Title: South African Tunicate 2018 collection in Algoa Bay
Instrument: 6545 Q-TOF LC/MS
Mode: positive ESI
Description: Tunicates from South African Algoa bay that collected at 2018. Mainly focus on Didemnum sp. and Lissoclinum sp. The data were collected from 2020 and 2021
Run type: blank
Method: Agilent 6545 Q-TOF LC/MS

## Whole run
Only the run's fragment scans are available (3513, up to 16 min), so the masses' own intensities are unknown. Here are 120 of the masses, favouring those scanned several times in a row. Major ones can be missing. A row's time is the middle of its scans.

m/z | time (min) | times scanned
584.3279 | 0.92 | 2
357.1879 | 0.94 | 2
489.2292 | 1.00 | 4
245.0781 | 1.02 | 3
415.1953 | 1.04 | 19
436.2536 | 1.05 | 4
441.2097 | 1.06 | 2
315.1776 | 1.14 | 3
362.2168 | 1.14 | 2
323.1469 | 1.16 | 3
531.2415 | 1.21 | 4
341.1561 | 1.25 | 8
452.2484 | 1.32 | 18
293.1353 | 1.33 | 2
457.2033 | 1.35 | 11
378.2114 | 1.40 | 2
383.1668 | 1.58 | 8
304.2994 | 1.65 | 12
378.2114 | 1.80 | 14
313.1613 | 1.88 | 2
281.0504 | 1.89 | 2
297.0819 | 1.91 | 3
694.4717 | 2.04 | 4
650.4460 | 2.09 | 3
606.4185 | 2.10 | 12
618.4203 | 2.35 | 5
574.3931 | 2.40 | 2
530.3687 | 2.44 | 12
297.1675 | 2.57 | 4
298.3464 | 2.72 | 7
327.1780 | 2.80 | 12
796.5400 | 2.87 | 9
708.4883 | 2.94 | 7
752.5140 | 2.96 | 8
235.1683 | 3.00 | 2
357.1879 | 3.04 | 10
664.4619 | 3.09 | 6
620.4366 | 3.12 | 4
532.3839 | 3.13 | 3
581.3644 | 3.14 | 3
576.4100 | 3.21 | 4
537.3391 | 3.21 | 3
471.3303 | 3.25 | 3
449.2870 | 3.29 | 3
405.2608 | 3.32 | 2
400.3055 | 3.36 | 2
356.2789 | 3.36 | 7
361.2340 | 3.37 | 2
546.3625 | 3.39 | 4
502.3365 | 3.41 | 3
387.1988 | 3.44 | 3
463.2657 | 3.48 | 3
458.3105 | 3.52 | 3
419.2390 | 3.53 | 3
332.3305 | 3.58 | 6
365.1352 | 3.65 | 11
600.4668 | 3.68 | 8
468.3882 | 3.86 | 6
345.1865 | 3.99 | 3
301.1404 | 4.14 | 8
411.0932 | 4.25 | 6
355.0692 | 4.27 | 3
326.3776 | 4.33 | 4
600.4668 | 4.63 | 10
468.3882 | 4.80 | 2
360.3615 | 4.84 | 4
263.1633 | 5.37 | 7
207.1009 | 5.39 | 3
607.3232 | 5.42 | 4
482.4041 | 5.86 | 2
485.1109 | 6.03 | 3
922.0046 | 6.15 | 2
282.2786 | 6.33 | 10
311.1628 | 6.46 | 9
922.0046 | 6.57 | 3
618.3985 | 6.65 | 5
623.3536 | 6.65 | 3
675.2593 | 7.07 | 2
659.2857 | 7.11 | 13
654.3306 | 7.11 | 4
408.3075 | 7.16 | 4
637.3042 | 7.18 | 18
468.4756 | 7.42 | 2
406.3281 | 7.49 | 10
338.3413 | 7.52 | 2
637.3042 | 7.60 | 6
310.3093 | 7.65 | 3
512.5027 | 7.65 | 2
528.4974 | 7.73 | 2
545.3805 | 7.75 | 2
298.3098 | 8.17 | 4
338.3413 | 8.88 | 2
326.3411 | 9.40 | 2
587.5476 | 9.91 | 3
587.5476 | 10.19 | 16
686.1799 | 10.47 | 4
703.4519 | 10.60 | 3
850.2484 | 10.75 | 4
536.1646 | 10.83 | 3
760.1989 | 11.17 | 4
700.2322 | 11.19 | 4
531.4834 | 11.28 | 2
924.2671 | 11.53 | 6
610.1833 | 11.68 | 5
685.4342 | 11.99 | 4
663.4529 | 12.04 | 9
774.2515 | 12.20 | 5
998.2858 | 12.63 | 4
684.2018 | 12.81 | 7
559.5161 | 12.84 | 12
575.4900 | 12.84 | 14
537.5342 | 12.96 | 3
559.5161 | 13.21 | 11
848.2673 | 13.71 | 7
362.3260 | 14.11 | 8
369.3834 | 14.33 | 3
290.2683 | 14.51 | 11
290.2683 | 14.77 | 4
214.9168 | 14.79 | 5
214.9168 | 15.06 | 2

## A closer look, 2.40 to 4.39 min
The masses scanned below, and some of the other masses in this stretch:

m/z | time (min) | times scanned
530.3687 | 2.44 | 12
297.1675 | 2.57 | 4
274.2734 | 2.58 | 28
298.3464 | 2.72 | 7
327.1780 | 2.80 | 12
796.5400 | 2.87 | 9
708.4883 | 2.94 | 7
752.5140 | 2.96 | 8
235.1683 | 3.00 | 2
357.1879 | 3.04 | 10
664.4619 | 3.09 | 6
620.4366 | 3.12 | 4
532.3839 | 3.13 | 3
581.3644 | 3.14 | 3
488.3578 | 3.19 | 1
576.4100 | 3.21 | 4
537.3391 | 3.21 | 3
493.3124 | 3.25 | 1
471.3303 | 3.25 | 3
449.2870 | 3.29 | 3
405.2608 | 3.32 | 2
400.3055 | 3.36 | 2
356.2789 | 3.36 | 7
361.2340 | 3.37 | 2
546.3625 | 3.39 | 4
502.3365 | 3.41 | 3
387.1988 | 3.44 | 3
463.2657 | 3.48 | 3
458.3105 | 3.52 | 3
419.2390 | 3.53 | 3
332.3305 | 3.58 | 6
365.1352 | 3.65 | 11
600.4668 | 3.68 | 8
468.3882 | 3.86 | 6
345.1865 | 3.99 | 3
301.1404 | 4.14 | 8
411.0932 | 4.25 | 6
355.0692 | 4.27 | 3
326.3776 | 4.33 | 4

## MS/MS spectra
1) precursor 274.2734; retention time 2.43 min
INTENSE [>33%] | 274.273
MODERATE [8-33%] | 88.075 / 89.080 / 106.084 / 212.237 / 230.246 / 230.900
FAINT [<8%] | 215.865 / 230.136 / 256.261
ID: Tentative composition C16H36NO2+.

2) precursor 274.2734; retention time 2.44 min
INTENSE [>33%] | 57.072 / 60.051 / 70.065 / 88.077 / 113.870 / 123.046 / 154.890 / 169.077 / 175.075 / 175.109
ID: Tentative composition C16H36NO2+. Much of the strong signal is not assigned to this ion.

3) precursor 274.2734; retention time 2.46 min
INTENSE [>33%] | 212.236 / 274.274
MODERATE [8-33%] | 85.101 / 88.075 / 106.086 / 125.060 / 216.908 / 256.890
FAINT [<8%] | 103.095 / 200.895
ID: The ion is C16H36NO2+.
Assigned peaks:
  274.274: precursor
  212.236: C14H30N+ (loss of C2H6O2)
  106.086: C4H12NO2+
  88.075: C4H10NO+
  85.101: C6H13+

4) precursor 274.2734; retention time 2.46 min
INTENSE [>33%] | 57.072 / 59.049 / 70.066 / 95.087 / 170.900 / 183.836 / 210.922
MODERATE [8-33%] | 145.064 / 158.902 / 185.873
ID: Tentative composition C16H36NO2+. Much of the strong signal is not assigned to this ion.

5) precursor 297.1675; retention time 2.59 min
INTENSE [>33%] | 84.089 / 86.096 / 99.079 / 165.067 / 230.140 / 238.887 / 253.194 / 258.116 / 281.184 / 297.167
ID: Small ions: 86.096 C5H12N+.

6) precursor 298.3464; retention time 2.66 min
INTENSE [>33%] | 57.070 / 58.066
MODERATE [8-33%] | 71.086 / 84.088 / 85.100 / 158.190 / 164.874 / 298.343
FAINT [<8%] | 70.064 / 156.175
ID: The ion is C20H44N+. Class: Organonitrogen compounds.
Assigned peaks:
  298.343: precursor
  158.190: C10H24N+
  156.175: C10H22N+
  71.086: C5H11+
  58.066: C3H8N+
  57.070: C4H9+

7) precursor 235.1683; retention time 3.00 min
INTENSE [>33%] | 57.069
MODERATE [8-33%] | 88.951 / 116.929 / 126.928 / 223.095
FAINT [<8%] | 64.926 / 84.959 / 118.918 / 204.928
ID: Tentative composition C15H23O2+.
Candidates for C15H22O2 [M+H]+, with the chance of each:
  3,5-Ditert-butyl-4-hydroxybenzaldehyde, CC(C)(C)c1cc(C=O)cc(C(C)(C)C)c1O, p=26%
  none of these, p=74%
Assigned peaks:
  57.069: C4H9+

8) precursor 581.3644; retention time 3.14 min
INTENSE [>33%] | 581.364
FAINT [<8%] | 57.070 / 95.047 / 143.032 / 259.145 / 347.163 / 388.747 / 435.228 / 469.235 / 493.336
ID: C30H54NaO9+; most likely C30H54O9 as [M+Na]+. No structure assigned. Another ion of the same compound would help confirm this.
Assigned peaks:
  581.364: precursor
  493.336: C25H49O9+ (loss of C5H5Na)
  143.032: C4H8NaO4+
  95.047: C4H8NaO+
  57.070: C4H9+

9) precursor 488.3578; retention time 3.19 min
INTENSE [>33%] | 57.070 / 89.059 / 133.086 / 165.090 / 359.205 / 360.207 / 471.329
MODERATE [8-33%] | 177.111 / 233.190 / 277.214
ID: Likely CC(C)(C)CC(C)(C)c1ccc(OCCOCCOCCOCCOCCOCCO)cc1 (C26H46O7, [M+NH4]+). Class: Benzene and substituted derivatives.
Candidates for C26H46O7 [M+NH4]+, with the chance of each:
  CC(C)(C)CC(C)(C)c1ccc(OCCOCCOCCOCCOCCOCCO)cc1, p=76%
  none of these, p=24%
Assigned peaks:
  471.329: C26H47O7+ (loss of NH3)
  359.205: C18H31O7+ from *c1ccc(OCCOCCOCCOCCOCCOCCO)cc1
  233.190: C16H25O+ from *CCOc1ccc(C(C)(C)CC(C)(C)C)cc1
  165.090: C10H13O2+
  57.070: C4H9+ from *C(C)(C)C

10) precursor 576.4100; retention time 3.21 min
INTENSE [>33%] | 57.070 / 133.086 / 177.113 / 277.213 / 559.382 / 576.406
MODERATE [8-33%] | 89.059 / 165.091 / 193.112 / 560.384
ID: Comes out with scan 8, and together they fit one molecule, C30H54O9, as [M+Na]+ there and [M+NH4]+ here. The ion is then C30H58NO9+.
Candidates for C30H54O9 [M+NH4]+, with the chance of each:
  Anapoe-X-114, CC(C)(C)CC(C)(C)c1ccc(OCCOCCOCCOCCOCCOCCOCCOCCO)cc1, p=49%
  none of these, p=51%
Assigned peaks:
  576.406: precursor
  559.382: C30H55O9+ (loss of NH3)
  165.091: C10H13O2+
  133.086: C6H13O3+
  89.059: C4H9O2+
  57.070: C4H9+

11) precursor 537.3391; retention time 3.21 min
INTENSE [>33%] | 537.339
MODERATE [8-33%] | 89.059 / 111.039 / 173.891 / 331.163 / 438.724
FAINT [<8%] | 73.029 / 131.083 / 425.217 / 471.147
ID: Likely CC(C)(C)CC(C)(C)c1ccc(OCCOCCOCCOCCOCCOCCOCCO)cc1 (C28H50O8, [M+Na]+).

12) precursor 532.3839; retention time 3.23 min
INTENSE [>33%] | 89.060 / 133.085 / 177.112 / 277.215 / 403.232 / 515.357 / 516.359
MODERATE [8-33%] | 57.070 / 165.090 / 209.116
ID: Comes out with scan 11, and the two masses fit one molecule, C28H50O8, as [M+Na]+ there and [M+NH4]+ here. Likely CC(C)(C)CC(C)(C)c1ccc(OCCOCCOCCOCCOCCOCCOCCO)cc1 (C28H50O8, [M+NH4]+). Class: Benzene and substituted derivatives.
Candidates for C28H50O8 [M+NH4]+, with the chance of each:
  CC(C)(C)CC(C)(C)c1ccc(OCCOCCOCCOCCOCCOCCOCCO)cc1, p=77%
  none of these, p=23%
Assigned peaks:
  515.357: C28H51O8+ (loss of NH3)
  403.232: C20H35O8+ from *c1ccc(OCCOCCOCCOCCOCCOCCOCCO)cc1
  277.215: C18H29O2+ from *CCOCCOc1ccc(C(C)(C)CC(C)(C)C)cc1
  209.116: C12H17O3+
  57.070: C4H9+ from *C(C)(C)C

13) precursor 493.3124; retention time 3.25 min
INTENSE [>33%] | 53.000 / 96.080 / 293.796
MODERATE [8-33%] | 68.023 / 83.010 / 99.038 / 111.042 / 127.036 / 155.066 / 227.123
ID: Elutes with scan 9, and the two masses fit one molecule, C26H46O7, as [M+NH4]+ there and [M+Na]+ here. That would make the ion C26H46NaO7+.
Assigned peaks:
  127.036: C4H8NaO3+
  111.042: C4H8NaO2+
  83.010: C2H4NaO2+
  53.000: CH2NaO+

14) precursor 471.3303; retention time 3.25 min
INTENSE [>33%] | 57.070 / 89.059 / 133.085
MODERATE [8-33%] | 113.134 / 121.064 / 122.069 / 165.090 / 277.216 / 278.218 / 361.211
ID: Elutes with scan 9, and the two masses fit one molecule, C26H46O7, as [M+NH4]+ there and [M+H]+ here. That would make the ion C26H47O7+.
Assigned peaks:
  277.216: C18H29O2+
  165.090: C10H13O2+
  121.064: C8H9O+
  57.070: C4H9+

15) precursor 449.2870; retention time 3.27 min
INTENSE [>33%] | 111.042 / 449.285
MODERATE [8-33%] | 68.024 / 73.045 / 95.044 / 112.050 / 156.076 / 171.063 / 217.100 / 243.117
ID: [M+Na]+ of C24H42O6; best candidate, uncertain: CC(C)(C)CC(C)(C)c1ccc(OCCOCCOCCOCCOCCO)cc1.

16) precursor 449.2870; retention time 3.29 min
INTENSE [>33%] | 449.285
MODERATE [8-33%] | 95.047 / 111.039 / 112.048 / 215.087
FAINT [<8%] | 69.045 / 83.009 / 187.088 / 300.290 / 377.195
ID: Tentative composition C24H42NaO6+. A better scan would help confirm this.

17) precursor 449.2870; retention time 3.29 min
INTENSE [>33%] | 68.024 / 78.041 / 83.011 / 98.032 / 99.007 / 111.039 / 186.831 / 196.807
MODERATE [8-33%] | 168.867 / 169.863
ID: Tentative composition C24H42NaO6+. A better scan would help confirm this.

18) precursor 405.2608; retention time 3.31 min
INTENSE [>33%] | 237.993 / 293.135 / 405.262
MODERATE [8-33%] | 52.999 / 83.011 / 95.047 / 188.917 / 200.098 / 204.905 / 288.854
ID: The ion is C22H38NaO5+. Another ion of the same compound would help confirm this.

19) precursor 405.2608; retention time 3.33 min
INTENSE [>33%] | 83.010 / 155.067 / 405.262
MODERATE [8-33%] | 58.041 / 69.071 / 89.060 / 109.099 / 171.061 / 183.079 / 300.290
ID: The ion is C22H38NaO5+. Another ion of the same compound would help confirm this.
Assigned peaks:
  405.262: precursor
  83.010: C2H4NaO2+
  69.071: C5H9+

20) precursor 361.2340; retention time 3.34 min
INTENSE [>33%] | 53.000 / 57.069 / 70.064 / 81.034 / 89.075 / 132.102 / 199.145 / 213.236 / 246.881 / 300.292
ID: Small ions: 81.034 C5H5O+, 57.069 C4H9+.

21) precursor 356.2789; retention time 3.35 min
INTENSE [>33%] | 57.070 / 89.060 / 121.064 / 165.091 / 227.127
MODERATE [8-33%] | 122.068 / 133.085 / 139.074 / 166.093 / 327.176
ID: Likely CC(C)(C)CC(C)(C)c1ccc(OCCOCCOCCO)cc1 (C20H34O4, [M+NH4]+). Class: Benzene and substituted derivatives.
Candidates for C20H34O4 [M+NH4]+, with the chance of each:
  CC(C)(C)CC(C)(C)c1ccc(OCCOCCOCCO)cc1, p=71%
  none of these, p=29%
Assigned peaks:
  227.127: C12H19O4+ from *c1ccc(OCCOCCOCCO)cc1
  165.091: C10H13O2+
  121.064: C8H9O+
  57.070: C4H9+ from *C(C)(C)C

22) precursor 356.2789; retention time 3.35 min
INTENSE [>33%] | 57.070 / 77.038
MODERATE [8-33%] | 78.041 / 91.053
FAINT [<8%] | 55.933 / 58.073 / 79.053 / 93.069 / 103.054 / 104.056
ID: C20H38NO4+; most likely C20H34O4 as [M+NH4]+. No structure assigned. Class: Benzene and substituted derivatives. A better scan would help confirm this.
Candidates for C20H34O4 [M+NH4]+, with the chance of each:
  CC(C)(C)CC(C)(C)c1ccc(OCCOCCOCCO)cc1, p=19%
  none of these, p=81%
Assigned peaks:
  103.054: C8H7+
  93.069: C7H9+
  79.053: C6H7+
  77.038: C6H5+
  57.070: C4H9+

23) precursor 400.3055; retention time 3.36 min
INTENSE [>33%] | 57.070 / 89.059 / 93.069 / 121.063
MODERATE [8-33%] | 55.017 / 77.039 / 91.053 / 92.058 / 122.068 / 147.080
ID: C22H42NO5+; most likely C22H38O5 as [M+NH4]+. No structure assigned.
Candidates for C22H38O5 [M+NH4]+, with the chance of each:
  Triton X-45(n=4), CC(C)(C)CC(C)(C)c1ccc(OCCOCCOCCOCCO)cc1, p=49%
  none of these, p=51%
Assigned peaks:
  147.080: C10H11O+
  93.069: C7H9+
  77.039: C6H5+
  57.070: C4H9+
  55.017: C3H3O+

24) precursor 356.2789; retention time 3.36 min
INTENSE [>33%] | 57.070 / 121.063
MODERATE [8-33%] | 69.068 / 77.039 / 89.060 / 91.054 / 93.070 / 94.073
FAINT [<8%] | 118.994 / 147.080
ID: The ion is C20H38NO4+. A better scan would help confirm this.
Assigned peaks:
  147.080: C10H11O+
  93.070: C7H9+
  91.054: C7H7+
  77.039: C6H5+
  57.070: C4H9+

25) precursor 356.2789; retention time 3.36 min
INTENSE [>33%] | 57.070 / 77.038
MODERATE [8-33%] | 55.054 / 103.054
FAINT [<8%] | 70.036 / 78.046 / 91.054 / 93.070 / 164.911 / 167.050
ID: Tentative composition C20H38NO4+.
Assigned peaks:
  103.054: C8H7+
  93.070: C7H9+
  91.054: C7H7+
  77.038: C6H5+
  57.070: C4H9+
  55.054: C4H7+

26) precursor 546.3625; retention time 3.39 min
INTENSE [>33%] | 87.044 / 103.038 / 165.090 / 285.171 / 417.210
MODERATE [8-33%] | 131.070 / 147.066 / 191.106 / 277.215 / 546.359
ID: C28H52NO9+; most likely C28H48O9 as [M+NH4]+. No structure assigned.
Candidates for C28H48O9 [M+NH4]+, with the chance of each:
  CC(C)(C)CC(C)(C)c1ccc(OCCOCCOCCOCCOCCOCCOCC(=O)O)cc1 (in silico), p=22%
  CCCCCCCCc1ccc(OCCOCCOCCOCCOCCOCCOCC(=O)O)cc1, p=6%
  none of these, p=72%
Assigned peaks:
  546.359: precursor
  417.210: C20H33O9+
  285.171: C15H25O5+
  277.215: C18H29O2+
  191.106: C12H15O2+
  165.090: C10H13O2+
  147.066: C6H11O4+
  131.070: C6H11O3+
  103.038: C4H7O3+
  87.044: C4H7O2+

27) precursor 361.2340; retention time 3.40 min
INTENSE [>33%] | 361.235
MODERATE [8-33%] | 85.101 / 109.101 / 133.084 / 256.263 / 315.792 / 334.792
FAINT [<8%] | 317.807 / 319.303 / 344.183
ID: Elutes with scan 21, and the two masses fit one molecule, C20H34O4, as [M+NH4]+ there and [M+Na]+ here. So this ion is probably C20H34NaO4+.

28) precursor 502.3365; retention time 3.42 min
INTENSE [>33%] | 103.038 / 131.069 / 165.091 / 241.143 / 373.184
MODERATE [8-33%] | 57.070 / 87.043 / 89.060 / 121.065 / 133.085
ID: [M+NH4]+ of C26H44O8; best candidate, uncertain: CC(C)(C)CC(C)(C)c1ccc(OCCOCCOCCOCCOCCOCC(=O)O)cc1.
Candidates for C26H44O8 [M+NH4]+, with the chance of each:
  CC(C)(C)CC(C)(C)c1ccc(OCCOCCOCCOCCOCCOCC(=O)O)cc1, p=56%
  CCCCCCCCc1ccc(OCCOCCOCCOCCOCCOCC(=O)O)cc1, p=12%
  CCCCCC(C)(C)c1ccc(OCCOCCOCCOCCOCCOCC(=O)O)cc1, p=3%
  none of these, p=29%
Assigned peaks:
  373.184: C18H29O8+
  241.143: C13H21O4+
  165.091: C10H13O2+
  133.085: C6H13O3+
  121.065: C8H9O+
  103.038: C4H7O3+
  89.060: C4H9O2+
  87.043: C4H7O2+
  57.070: C4H9+

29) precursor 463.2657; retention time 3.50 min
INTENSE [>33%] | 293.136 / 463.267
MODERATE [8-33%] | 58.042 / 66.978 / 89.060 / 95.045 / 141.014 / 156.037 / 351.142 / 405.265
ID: Tentative composition C24H40NaO7+. Another ion of the same compound would help confirm this.
Assigned peaks:
  463.267: precursor
  405.265: C24H37O5+
  351.142: C16H24NaO7+
  293.136: C14H22NaO5+

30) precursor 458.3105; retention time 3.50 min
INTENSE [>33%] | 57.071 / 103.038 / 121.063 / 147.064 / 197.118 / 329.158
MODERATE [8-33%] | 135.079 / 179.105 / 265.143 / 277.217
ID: Tentative composition C24H44NO7+. A better scan would help confirm this.

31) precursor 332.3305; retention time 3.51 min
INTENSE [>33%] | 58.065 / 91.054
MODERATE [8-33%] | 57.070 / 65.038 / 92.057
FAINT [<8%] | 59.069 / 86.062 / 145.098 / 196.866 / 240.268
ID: [M]+ of C23H42N: Benzyl-dimethyl-tetradecylammonium, CCCCCCCCCCCCCC[N+](C)(C)Cc1ccccc1, or an isomer much like it. Class: Benzene and substituted derivatives.
Assigned peaks:
  240.268: C16H34N+ (loss of C7H8)
  91.054: C7H7+
  65.038: C5H5+
  58.065: C3H8N+
  57.070: C4H9+

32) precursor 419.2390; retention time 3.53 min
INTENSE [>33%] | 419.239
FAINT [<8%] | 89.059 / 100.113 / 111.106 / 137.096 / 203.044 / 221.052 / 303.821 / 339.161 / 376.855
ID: Small ions: 100.113 C6H14N+, 89.059 C4H9O2+.

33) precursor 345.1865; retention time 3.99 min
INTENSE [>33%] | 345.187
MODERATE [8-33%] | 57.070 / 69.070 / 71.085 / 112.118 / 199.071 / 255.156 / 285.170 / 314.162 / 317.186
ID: Small ions: 71.085 C5H11+, 69.070 C5H9+, 57.070 C4H9+.

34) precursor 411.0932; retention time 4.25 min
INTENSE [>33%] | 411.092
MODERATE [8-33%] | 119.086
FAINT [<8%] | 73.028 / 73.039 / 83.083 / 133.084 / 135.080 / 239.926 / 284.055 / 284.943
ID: Small ions: 119.086 C9H11+, 73.028 C3H5O2+.

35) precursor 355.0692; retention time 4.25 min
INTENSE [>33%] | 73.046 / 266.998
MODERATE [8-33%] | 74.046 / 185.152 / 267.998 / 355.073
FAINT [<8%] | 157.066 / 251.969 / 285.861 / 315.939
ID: Likely siloxane background ion.

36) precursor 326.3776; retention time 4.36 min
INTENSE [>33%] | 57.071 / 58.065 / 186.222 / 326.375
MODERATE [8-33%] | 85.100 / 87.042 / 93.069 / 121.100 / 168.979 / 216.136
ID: The ion is C22H48N+. Class: Organonitrogen compounds.
Assigned peaks:
  326.375: precursor
  186.222: C12H28N+
  85.100: C6H13+
  58.065: C3H8N+
  57.071: C4H9+

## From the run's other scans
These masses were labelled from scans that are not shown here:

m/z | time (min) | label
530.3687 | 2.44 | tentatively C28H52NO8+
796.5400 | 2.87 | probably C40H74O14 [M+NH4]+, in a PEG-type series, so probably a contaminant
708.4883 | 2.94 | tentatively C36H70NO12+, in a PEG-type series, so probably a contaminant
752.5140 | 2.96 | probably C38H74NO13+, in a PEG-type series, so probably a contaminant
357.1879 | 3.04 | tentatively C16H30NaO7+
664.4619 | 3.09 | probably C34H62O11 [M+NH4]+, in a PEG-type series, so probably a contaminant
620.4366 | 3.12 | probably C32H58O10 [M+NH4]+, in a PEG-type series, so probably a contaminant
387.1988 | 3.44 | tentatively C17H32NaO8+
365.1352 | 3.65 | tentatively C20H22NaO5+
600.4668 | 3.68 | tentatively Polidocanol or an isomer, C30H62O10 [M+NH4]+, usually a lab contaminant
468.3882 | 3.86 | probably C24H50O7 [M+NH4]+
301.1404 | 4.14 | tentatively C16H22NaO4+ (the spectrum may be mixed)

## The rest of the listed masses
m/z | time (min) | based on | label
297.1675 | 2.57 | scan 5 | not assigned
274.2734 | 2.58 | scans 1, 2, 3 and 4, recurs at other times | tentatively C16H36NO2+ (perhaps background, or a peak's tail)
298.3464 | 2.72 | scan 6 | C20H44N+
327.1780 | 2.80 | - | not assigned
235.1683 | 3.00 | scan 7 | tentatively C15H23O2+
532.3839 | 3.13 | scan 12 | likely CC(C)(C)CC(C)(C)c1ccc(OCCOCCOCCOCCOCCOCCOCCO)cc1, C28H50O8 [M+NH4]+, usually a lab contaminant
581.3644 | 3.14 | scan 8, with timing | probably [M+Na]+ of the molecule that gives 576.4100 (C30H54O9), in a PEG-type series, so probably a contaminant
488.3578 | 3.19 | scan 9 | likely CC(C)(C)CC(C)(C)c1ccc(OCCOCCOCCOCCOCCOCCO)cc1, C26H46O7 [M+NH4]+, usually a lab contaminant
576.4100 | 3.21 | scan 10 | probably C30H54O9 [M+NH4]+, in a PEG-type series, so probably a contaminant
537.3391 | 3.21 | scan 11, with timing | probably [M+Na]+ of the molecule that gives 532.3839 (C28H50O8), usually a lab contaminant
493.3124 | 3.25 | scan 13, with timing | probably [M+Na]+ of the molecule that gives 488.3578 (C26H46O7), usually a lab contaminant
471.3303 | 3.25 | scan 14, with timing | probably [M+H]+ of the molecule that gives 488.3578 (C26H46O7), usually a lab contaminant
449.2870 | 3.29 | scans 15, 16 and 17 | tentatively CC(C)(C)CC(C)(C)c1ccc(OCCOCCOCCOCCOCCO)cc1, C24H42O6 [M+Na]+, usually a lab contaminant
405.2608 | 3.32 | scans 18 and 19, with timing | probably [M+Na]+ of the molecule that gives 400.3055 (C22H38O5)
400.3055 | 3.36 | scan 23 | probably C22H38O5 [M+NH4]+
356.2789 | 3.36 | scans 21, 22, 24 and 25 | likely CC(C)(C)CC(C)(C)c1ccc(OCCOCCOCCO)cc1, C20H34O4 [M+NH4]+, usually a lab contaminant
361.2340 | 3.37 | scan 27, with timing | probably [M+Na]+ of the molecule that gives 356.2789 (likely CC(C)(C)CC(C)(C)c1ccc(OCCOCCOCCO)cc1), usually a lab contaminant
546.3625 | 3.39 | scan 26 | probably C28H48O9 [M+NH4]+
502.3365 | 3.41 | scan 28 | tentatively CC(C)(C)CC(C)(C)c1ccc(OCCOCCOCCOCCOCCOCC(=O)O)cc1, C26H44O8 [M+NH4]+, usually a lab contaminant
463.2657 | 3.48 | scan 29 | tentatively C24H40NaO7+
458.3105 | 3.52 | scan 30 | tentatively C24H44NO7+
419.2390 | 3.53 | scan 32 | not assigned
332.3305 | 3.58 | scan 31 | Benzyl-dimethyl-tetradecylammonium or an isomer, C23H42N [M]+, usually a lab contaminant
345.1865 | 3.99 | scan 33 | not assigned
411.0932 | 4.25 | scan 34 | not assigned
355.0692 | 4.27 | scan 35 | probably a siloxane background ion
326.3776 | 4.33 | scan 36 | C22H48N+

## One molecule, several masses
- At 3.13 min, 2 masses probably come from one molecule, likely CC(C)(C)CC(C)(C)c1ccc(OCCOCCOCCOCCOCCOCCOCCO)cc1 (C28H50O8), usually a lab contaminant: 532.3839 [M+NH4]+ and 537.3391 [M+Na]+.
- At 3.19 min, 3 masses probably come from one molecule, likely CC(C)(C)CC(C)(C)c1ccc(OCCOCCOCCOCCOCCOCCO)cc1 (C26H46O7), usually a lab contaminant: 488.3578 [M+NH4]+, 471.3303 [M+H]+ and 493.3124 [M+Na]+.
- At 3.21 min, 2 masses probably come from one molecule, C30H54O9, in a PEG-type series, so probably a contaminant: 576.4100 [M+NH4]+ and 581.3644 [M+Na]+.
- At 3.36 min, 2 masses probably come from one molecule, C22H38O5: 400.3055 [M+NH4]+ and 405.2608 [M+Na]+.
- At 3.36 min, 2 masses probably come from one molecule, likely CC(C)(C)CC(C)(C)c1ccc(OCCOCCOCCO)cc1 (C20H34O4), usually a lab contaminant: 356.2789 [M+NH4]+ and 361.2340 [M+Na]+.